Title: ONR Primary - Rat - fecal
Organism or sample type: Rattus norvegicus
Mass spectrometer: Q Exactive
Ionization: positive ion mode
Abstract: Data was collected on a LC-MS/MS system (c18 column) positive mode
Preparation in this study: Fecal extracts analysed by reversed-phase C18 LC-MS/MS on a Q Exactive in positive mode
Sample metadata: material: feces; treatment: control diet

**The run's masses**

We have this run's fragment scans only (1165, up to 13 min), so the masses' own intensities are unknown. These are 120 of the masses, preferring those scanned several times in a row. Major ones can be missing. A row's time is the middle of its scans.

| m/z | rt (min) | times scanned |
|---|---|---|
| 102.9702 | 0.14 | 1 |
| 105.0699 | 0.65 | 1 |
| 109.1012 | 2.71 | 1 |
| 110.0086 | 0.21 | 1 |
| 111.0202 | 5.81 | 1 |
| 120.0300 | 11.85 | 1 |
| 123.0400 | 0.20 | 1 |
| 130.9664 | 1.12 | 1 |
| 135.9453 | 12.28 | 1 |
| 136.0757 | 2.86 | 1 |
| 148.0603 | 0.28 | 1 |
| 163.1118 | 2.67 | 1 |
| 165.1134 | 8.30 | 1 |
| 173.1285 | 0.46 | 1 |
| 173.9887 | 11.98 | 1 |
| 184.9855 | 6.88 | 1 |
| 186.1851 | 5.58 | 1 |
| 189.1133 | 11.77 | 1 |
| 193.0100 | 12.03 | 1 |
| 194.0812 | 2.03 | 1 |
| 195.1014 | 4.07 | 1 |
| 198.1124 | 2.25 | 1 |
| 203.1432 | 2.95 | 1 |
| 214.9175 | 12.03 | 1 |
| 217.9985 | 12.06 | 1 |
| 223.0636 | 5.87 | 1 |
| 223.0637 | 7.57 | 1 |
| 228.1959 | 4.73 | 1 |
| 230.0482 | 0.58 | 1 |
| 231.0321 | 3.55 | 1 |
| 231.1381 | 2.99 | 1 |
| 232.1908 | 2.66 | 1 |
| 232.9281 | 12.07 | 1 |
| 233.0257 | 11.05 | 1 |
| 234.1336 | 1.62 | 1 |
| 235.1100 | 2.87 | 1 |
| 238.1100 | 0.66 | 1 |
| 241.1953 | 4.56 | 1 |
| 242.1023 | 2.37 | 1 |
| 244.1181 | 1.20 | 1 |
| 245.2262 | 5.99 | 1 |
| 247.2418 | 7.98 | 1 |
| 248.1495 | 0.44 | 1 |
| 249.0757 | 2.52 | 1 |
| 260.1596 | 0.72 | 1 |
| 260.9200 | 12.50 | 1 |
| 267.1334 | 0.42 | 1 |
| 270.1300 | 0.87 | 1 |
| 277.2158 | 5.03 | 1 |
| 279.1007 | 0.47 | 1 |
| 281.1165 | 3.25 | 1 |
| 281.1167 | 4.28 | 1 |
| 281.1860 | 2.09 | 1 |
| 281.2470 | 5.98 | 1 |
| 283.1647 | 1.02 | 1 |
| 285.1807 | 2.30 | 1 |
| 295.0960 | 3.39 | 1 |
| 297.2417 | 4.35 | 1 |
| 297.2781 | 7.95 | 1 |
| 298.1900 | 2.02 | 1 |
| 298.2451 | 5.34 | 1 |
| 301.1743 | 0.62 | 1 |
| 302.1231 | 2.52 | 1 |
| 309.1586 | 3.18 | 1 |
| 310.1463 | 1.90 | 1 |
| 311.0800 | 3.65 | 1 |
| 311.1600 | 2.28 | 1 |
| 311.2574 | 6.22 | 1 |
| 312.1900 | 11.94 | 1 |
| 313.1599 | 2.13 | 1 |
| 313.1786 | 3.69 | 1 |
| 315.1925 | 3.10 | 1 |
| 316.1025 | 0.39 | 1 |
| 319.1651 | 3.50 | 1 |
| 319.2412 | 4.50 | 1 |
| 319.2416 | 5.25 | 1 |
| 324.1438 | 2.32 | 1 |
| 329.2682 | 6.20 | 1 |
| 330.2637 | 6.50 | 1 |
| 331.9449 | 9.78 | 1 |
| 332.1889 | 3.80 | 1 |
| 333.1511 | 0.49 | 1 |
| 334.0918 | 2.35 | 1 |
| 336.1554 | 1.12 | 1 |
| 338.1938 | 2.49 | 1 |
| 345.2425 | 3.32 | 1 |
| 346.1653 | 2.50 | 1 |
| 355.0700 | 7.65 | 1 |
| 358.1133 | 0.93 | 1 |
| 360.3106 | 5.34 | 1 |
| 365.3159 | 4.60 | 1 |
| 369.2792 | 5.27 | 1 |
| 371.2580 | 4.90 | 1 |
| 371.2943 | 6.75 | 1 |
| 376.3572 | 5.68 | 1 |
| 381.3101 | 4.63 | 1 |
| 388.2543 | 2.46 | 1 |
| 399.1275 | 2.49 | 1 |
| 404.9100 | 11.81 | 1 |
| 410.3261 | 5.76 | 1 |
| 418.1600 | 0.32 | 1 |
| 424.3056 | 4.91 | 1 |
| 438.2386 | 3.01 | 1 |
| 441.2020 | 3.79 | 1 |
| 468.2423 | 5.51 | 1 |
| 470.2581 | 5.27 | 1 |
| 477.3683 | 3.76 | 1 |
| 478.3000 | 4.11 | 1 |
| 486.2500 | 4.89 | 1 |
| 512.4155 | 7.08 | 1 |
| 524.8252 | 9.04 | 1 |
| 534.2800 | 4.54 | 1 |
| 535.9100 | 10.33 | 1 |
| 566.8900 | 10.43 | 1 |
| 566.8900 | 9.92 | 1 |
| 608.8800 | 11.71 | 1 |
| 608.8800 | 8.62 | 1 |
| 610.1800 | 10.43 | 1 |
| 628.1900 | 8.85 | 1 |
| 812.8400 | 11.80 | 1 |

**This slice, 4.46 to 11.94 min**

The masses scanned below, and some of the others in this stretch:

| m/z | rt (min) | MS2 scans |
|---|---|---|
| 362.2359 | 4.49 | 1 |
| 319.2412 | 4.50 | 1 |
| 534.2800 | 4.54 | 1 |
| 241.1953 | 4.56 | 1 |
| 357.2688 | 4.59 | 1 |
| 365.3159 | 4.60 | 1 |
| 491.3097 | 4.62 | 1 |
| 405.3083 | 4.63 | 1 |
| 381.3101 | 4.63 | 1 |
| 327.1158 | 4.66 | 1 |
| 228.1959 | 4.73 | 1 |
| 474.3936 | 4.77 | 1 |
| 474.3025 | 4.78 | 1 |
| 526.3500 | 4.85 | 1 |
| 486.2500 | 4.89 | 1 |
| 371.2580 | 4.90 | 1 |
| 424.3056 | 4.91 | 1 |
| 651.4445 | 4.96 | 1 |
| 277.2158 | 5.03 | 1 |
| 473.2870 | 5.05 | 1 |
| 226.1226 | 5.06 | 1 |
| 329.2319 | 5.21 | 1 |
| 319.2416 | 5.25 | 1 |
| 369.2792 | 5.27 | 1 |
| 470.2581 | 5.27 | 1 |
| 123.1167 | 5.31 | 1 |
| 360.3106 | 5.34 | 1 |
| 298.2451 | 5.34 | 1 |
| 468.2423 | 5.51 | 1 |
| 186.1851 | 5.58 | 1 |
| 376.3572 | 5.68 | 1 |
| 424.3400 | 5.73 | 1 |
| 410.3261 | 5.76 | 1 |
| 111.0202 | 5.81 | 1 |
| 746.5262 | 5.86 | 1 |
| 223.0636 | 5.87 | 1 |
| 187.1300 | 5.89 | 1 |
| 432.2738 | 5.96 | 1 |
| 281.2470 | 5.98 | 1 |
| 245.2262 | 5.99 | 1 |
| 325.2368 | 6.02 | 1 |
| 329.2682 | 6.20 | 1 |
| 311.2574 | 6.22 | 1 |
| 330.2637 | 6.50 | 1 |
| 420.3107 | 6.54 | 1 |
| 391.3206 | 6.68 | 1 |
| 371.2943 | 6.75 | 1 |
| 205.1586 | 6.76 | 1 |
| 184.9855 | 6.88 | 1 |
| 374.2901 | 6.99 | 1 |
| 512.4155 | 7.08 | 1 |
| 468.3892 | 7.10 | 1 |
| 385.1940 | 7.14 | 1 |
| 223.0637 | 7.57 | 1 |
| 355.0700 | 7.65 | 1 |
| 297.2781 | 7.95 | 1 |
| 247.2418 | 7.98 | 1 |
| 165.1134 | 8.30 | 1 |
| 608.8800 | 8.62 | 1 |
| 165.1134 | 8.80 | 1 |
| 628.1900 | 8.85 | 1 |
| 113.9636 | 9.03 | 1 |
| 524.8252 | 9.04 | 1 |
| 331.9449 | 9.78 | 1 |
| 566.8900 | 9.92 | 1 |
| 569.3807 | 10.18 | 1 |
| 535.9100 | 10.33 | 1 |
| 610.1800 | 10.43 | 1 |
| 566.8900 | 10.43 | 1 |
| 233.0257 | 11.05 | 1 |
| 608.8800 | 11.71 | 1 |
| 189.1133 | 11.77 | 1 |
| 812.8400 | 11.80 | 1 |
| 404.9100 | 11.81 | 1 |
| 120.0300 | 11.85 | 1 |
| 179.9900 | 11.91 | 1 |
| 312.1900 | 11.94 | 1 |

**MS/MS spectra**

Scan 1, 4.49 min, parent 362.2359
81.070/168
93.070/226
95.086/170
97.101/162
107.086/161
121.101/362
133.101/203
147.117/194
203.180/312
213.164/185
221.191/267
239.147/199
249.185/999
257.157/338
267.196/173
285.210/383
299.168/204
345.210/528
Tentative composition C18H36NO4S+.
Fragment ions: 81.070 C6H9+; 93.070 C7H9+; 95.086 C7H11+; 97.101 C7H13+; 107.086 C8H11+; 121.101 C9H13+; 133.101 C10H13+; 147.117 C11H15+; 203.180 C15H23+; 213.164 C16H21+; 221.191 C15H25O+; 249.185 C16H25O2+; 257.157 C14H25O2S+ loss of C4H11NO2; 267.196 C16H27O3+; 299.168 C16H27O3S+; 345.210 C18H33O4S+ loss of NH3

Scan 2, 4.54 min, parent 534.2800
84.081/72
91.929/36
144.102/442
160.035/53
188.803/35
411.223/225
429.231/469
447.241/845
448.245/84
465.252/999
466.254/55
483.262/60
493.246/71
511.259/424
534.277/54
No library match. Formula: undetermined. Low-mass fragments fit 144.102 C7H14NO2+, 84.081 C5H10N+.

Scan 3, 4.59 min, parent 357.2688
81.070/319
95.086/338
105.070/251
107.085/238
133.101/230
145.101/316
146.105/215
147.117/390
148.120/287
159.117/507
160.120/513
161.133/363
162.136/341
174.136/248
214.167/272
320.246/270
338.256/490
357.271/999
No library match. Formula: undetermined. Low-mass fragments fit 147.117 C11H15+, 145.101 C11H13+, 133.101 C10H13+, 107.085 C8H11+, 105.070 C8H9+, 95.086 C7H11+, 81.070 C6H9+.

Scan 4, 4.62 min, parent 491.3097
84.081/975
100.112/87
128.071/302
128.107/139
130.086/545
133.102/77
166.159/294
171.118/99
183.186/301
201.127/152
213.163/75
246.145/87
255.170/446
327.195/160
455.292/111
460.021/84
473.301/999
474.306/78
Tentative composition C27H43N2O6+.
Fragment ions: 84.081 C5H10N+; 100.112 C6H14N+; 128.071 C6H10NO2+; 128.107 C7H14NO+; 130.086 C6H12NO2+; 133.102 C10H13+; 166.159 C11H20N+; 171.118 C13H15+; 183.186 C11H23N2+; 201.127 C14H17O+; 213.163 C16H21+; 255.170 C13H23N2O3+; 327.195 C21H27O3+ loss of C6H16N2O3; 455.292 C27H39N2O4+ loss of 2 H2O; 473.301 C27H41N2O5+ loss of H2O

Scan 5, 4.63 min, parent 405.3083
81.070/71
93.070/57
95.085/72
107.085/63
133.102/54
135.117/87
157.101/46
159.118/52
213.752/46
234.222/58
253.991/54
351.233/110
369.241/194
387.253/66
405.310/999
Likely formula C22H42N2O3 ([M+Na]+, ion C22H42N2NaO3+). This ion alone may not settle the call.
Fragment ions: 81.070 C6H9+; 93.070 C7H9+; 95.085 C7H11+; 107.085 C8H11+; 133.102 C10H13+; 135.117 C10H15+; 157.101 C12H13+; 159.118 C12H15+; 234.222 C16H28N+ loss of C6H14NNaO3; 405.310 C22H42N2NaO3+ (precursor)

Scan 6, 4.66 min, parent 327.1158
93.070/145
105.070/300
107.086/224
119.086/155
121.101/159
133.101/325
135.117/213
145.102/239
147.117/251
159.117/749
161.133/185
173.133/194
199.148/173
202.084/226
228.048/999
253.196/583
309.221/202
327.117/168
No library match. Formula: undetermined. Low-mass fragments fit 173.133 C13H17+, 161.133 C12H17+, 159.117 C12H15+, 147.117 C11H15+, 145.102 C11H13+, 135.117 C10H15+, 133.101 C10H13+, 121.101 C9H13+, 119.086 C9H11+, 107.086 C8H11+, 105.070 C8H9+, 93.070 C7H9+.

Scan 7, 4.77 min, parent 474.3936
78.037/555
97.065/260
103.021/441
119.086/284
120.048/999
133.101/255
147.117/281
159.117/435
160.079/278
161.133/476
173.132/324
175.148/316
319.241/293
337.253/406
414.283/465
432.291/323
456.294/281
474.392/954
Tentative composition C30H52NO3+.
Fragment ions: 97.065 C6H9O+; 119.086 C9H11+; 133.101 C10H13+; 147.117 C11H15+; 159.117 C12H15+; 161.133 C12H17+; 173.132 C13H17+; 175.148 C13H19+; 474.392 C30H52NO3+ (precursor)

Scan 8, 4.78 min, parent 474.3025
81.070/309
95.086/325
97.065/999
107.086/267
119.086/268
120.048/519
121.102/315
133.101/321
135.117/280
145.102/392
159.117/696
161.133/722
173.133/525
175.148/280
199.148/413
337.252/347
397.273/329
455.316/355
Tentative composition C28H44NO3S+.
Fragment ions: 81.070 C6H9+; 95.086 C7H11+; 97.065 C6H9O+; 107.086 C8H11+; 119.086 C9H11+; 120.048 C4H10NOS+; 121.102 C9H13+; 133.101 C10H13+; 135.117 C10H15+; 145.102 C11H13+; 159.117 C12H15+; 161.133 C12H17+; 173.133 C13H17+; 175.148 C13H19+; 199.148 C15H19+; 337.252 C24H33O+ loss of C4H11NO2S; 397.273 C26H37O3+ loss of C2H7NS

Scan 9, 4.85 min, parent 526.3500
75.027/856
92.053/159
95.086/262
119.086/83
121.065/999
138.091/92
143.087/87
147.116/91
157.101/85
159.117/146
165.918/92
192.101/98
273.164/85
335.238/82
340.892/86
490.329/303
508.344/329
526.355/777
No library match. Formula: undetermined. Losses from the precursor: 2 H2O to 490.329. Low-mass fragments fit 159.117 C12H15+, 157.101 C12H13+, 121.065 C8H9O+, 119.086 C9H11+, 95.086 C7H11+.

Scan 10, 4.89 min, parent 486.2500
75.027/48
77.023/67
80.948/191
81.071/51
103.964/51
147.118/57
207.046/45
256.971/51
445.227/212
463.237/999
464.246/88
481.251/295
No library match. Formula: undetermined. Low-mass fragments fit 81.071 C6H9+, 77.023 C2H5O3+.

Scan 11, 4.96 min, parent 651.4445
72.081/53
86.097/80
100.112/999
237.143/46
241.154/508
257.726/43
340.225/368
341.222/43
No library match. Formula: undetermined. Low-mass fragments fit 100.112 C6H14N+, 86.097 C5H12N+, 72.081 C4H10N+.

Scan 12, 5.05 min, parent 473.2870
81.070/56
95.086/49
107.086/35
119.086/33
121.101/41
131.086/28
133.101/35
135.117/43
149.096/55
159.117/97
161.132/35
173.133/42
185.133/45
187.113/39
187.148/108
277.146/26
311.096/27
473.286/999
Tentative composition C26H42NaO6+.
Fragment ions: 81.070 C6H9+; 95.086 C7H11+; 107.086 C8H11+; 119.086 C9H11+; 121.101 C9H13+; 131.086 C10H11+; 133.101 C10H13+; 135.117 C10H15+; 149.096 C10H13O+; 159.117 C12H15+; 161.132 C12H17+; 173.133 C13H17+; 185.133 C14H17+; 187.113 C13H15O+; 187.148 C14H19+; 473.286 C26H42NaO6+ (precursor)

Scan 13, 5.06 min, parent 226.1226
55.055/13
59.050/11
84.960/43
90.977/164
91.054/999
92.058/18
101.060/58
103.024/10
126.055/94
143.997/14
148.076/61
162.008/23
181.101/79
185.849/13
Tentative composition C15H16NO+. A better scan would help confirm this.
Fragment ions: 91.054 C7H7+ loss of C8H9NO; 148.076 C9H10NO+ loss of C6H6; 181.101 C14H13+ loss of CH3NO

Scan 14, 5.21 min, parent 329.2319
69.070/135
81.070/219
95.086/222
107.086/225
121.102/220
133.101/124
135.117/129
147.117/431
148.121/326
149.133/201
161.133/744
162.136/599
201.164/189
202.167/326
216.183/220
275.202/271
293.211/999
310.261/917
Tentative composition C18H33O5+. This ion alone may not settle the call.
Fragment ions: 69.070 C5H9+; 81.070 C6H9+; 95.086 C7H11+; 107.086 C8H11+; 121.102 C9H13+; 133.101 C10H13+; 135.117 C10H15+ loss of C8H18O5; 147.117 C11H15+; 149.133 C11H17+ loss of C7H16O5; 161.133 C12H17+; 201.164 C15H21+; 275.202 C18H27O2+ loss of 3 H2O; 293.211 C18H29O3+ loss of 2 H2O

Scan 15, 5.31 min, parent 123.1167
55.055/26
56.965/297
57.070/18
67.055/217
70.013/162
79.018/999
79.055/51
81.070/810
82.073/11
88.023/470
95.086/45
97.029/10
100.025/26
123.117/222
Tentative composition C9H15+. Much of the strong signal is not assigned to this ion.

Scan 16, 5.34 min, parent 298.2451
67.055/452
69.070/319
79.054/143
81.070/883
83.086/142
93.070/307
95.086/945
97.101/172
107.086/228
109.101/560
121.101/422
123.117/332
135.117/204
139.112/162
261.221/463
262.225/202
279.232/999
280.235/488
Tentative composition C18H33O3+. What was isolated is the M+1 isotope of that ion.

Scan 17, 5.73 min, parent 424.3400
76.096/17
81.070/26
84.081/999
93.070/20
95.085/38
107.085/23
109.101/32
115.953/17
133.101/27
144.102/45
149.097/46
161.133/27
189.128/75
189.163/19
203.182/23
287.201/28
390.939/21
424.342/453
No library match. Candidate ion formulas, none certain: C25H46NO4+, score 0.36. Low-mass fragments fit 84.081 C5H10N+. Possible markers: 84.081 (lysine or pipecolate immonium).

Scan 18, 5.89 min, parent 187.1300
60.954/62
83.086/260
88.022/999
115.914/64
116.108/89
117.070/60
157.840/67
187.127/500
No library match. Formula: undetermined.

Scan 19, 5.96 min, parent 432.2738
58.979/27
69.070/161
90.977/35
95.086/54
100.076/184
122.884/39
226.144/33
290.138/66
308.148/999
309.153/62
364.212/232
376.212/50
Tentative composition C25H38NO5+.
Fragment ions: 69.070 C5H9+; 95.086 C7H11+; 100.076 C5H10NO+; 290.138 C16H20NO4+ loss of C9H18O; 308.148 C16H22NO5+ loss of C9H16; 364.212 C20H30NO5+ loss of C5H8; 376.212 C21H30NO5+ loss of C4H8

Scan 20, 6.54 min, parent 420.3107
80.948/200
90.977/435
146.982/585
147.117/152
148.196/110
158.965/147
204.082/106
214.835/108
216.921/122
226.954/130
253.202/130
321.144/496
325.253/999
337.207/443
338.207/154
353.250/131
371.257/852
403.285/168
Likely formula C25H38O4 ([M+NH4]+, ion C25H42NO4+). Much of the strong signal is not assigned to this ion.

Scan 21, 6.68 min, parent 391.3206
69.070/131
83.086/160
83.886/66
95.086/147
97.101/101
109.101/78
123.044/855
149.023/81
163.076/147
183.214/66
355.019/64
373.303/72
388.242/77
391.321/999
Likely formula C25H42O3 ([M+H]+, ion C25H43O3+).
Chance of each structure for C25H42O3 [M+H]+: 6% OCCCCCCCCC=CCCCCCCCCCc1cc(O)cc(O)c1 (in silico); 4% CC(=O)CCCCCCCCCCCCCCCCCc1cc(O)cc(O)c1 (in silico); 90% something else
Fragment ions: 69.070 C5H9+; 83.086 C6H11+; 95.086 C7H11+; 97.101 C7H13+; 109.101 C8H13+; 123.044 C7H7O2+; 163.076 C10H11O2+; 391.321 C25H43O3+ (precursor)

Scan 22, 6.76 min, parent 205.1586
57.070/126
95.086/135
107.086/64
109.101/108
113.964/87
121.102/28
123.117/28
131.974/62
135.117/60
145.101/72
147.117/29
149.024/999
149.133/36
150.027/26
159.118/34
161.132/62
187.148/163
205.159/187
Ion formula C14H21O+; adduct and structure open. This ion alone may not settle the call. Much of the strong signal is not assigned to this ion.

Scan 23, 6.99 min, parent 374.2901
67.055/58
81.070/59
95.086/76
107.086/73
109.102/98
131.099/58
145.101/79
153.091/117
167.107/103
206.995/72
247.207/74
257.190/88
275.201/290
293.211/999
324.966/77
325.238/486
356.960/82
Ion formula C20H40NO5+; adduct and structure open. A better scan would help confirm this.
Fragment ions: 67.055 C5H7+; 81.070 C6H9+; 95.086 C7H11+; 107.086 C8H11+; 109.102 C8H13+; 145.101 C11H13+; 153.091 C9H13O2+; 167.107 C10H15O2+; 247.207 C17H27O+; 257.190 C18H25O+; 275.201 C18H27O2+; 293.211 C18H29O3+; 325.238 C19H33O4+

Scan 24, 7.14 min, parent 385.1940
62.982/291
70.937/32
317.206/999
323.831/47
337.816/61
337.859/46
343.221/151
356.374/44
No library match. Candidate ion formulas, none certain: C22H29N2O2S+, score 0.10.

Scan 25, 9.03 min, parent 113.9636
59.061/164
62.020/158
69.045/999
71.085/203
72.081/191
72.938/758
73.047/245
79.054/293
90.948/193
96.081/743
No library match. Formula: undetermined.

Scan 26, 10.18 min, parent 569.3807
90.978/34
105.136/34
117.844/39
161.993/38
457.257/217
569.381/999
Tentative composition C33H54NaO6+.
Chance of each structure for C33H54O6 [M+Na]+: 49% Tris(2-ethylhexyl)trimellitate, CCCCC(CC)COC(=O)c1ccc(C(=O)OCC(CC)CCCC)c(C(=O)OCC(CC)CCCC)c1; 51% something else
Fragment ions: 457.257 C25H38NaO6+ loss of C8H16; 569.381 C33H54NaO6+ (precursor)

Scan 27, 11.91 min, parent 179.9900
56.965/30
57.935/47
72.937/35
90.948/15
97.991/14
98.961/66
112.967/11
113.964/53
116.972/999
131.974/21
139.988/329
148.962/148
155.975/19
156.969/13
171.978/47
Reads as inorganic or metal-containing ion.

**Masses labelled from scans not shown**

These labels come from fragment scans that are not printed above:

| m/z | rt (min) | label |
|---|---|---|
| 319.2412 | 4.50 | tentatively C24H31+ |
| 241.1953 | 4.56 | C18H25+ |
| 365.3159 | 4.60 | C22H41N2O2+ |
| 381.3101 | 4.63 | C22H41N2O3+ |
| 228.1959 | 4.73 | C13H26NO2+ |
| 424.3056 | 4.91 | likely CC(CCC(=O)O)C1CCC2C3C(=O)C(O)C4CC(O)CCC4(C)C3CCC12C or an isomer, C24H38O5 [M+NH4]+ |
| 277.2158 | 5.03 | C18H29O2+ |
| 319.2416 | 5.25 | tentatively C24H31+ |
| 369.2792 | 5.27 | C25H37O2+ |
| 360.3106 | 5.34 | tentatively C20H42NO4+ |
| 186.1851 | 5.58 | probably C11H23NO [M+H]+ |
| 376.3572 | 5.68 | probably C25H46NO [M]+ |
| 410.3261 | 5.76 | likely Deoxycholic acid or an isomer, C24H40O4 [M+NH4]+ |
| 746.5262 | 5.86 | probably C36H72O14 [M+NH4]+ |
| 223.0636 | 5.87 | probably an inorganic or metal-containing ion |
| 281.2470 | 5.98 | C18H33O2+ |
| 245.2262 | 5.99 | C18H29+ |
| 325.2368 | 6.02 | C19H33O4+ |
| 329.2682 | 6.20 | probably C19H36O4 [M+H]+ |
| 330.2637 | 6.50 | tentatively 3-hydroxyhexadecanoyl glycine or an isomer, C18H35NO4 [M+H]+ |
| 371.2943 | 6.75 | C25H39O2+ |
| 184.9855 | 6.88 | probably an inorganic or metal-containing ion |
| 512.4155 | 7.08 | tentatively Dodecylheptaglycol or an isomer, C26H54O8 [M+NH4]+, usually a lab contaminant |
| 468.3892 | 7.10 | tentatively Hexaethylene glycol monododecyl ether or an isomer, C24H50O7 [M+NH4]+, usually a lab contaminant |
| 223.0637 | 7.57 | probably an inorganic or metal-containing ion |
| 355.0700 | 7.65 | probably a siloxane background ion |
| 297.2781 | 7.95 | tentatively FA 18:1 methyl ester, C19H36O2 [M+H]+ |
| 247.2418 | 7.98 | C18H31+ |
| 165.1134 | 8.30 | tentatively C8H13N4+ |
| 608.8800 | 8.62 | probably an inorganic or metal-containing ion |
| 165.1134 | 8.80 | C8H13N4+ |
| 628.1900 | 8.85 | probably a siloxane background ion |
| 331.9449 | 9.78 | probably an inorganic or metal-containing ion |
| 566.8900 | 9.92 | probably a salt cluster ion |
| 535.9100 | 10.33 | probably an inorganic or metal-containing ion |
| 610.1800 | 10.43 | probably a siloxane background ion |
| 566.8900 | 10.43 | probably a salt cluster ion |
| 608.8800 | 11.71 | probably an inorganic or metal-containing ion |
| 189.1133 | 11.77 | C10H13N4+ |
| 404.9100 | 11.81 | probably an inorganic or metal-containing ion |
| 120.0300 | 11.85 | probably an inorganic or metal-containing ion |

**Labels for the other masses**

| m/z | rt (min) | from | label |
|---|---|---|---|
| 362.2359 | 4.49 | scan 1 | tentatively C18H36NO4S+ |
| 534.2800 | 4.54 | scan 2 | unknown |
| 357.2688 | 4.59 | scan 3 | unknown |
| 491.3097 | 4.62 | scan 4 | tentatively C27H43N2O6+ |
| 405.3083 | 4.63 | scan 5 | probably C22H42N2O3 [M+Na]+ |
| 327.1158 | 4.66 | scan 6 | unknown |
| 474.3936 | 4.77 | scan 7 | tentatively C30H52NO3+ |
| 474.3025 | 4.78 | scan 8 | tentatively C28H44NO3S+ |
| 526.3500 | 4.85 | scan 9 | unknown |
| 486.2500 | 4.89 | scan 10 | unknown |
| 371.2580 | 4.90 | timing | probably [M+H-2H2O]+ of the molecule that gives 424.3056 (C24H38O5) |
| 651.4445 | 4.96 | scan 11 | unknown |
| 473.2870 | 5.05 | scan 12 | tentatively C26H42NaO6+ |
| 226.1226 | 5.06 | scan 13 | tentatively C15H16NO+ |
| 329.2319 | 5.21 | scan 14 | tentatively C18H33O5+ |
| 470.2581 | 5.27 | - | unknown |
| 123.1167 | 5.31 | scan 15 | tentatively C9H15+ (the spectrum may be mixed) |
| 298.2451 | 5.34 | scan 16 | perhaps an isotope peak of C18H33O3+ |
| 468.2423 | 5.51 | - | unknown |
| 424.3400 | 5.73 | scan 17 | unknown |
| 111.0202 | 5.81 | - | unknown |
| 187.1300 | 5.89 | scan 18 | unknown |
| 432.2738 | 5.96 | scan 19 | tentatively C25H38NO5+ |
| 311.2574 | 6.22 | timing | probably [M+H-H2O]+ of the molecule that gives 329.2682 (C19H36O4) |
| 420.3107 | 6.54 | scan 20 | probably C25H38O4 [M+NH4]+ (the spectrum may be mixed) |
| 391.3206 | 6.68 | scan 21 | probably C25H42O3 [M+H]+ |
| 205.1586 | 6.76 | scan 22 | probably C14H21O+ (the spectrum may be mixed) |
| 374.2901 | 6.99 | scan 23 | probably C20H40NO5+ |
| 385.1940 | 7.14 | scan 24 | unknown |
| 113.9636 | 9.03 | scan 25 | unknown |
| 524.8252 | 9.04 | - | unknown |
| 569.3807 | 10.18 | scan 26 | tentatively C33H54NaO6+ |
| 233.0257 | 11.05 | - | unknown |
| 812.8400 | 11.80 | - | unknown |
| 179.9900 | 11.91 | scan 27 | probably an inorganic or metal-containing ion |
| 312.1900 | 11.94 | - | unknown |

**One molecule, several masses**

- At 4.91 min, 2 masses probably come from one molecule, likely CC(CCC(=O)O)C1CCC2C3C(=O)C(O)C4CC(O)CCC4(C)C3CCC12C or an isomer (C24H38O5): 424.3056 [M+NH4]+ and 371.2580 [M+H-2H2O]+.
- At 6.20 min, 2 masses probably come from one molecule, C19H36O4: 329.2682 [M+H]+ and 311.2574 [M+H-H2O]+.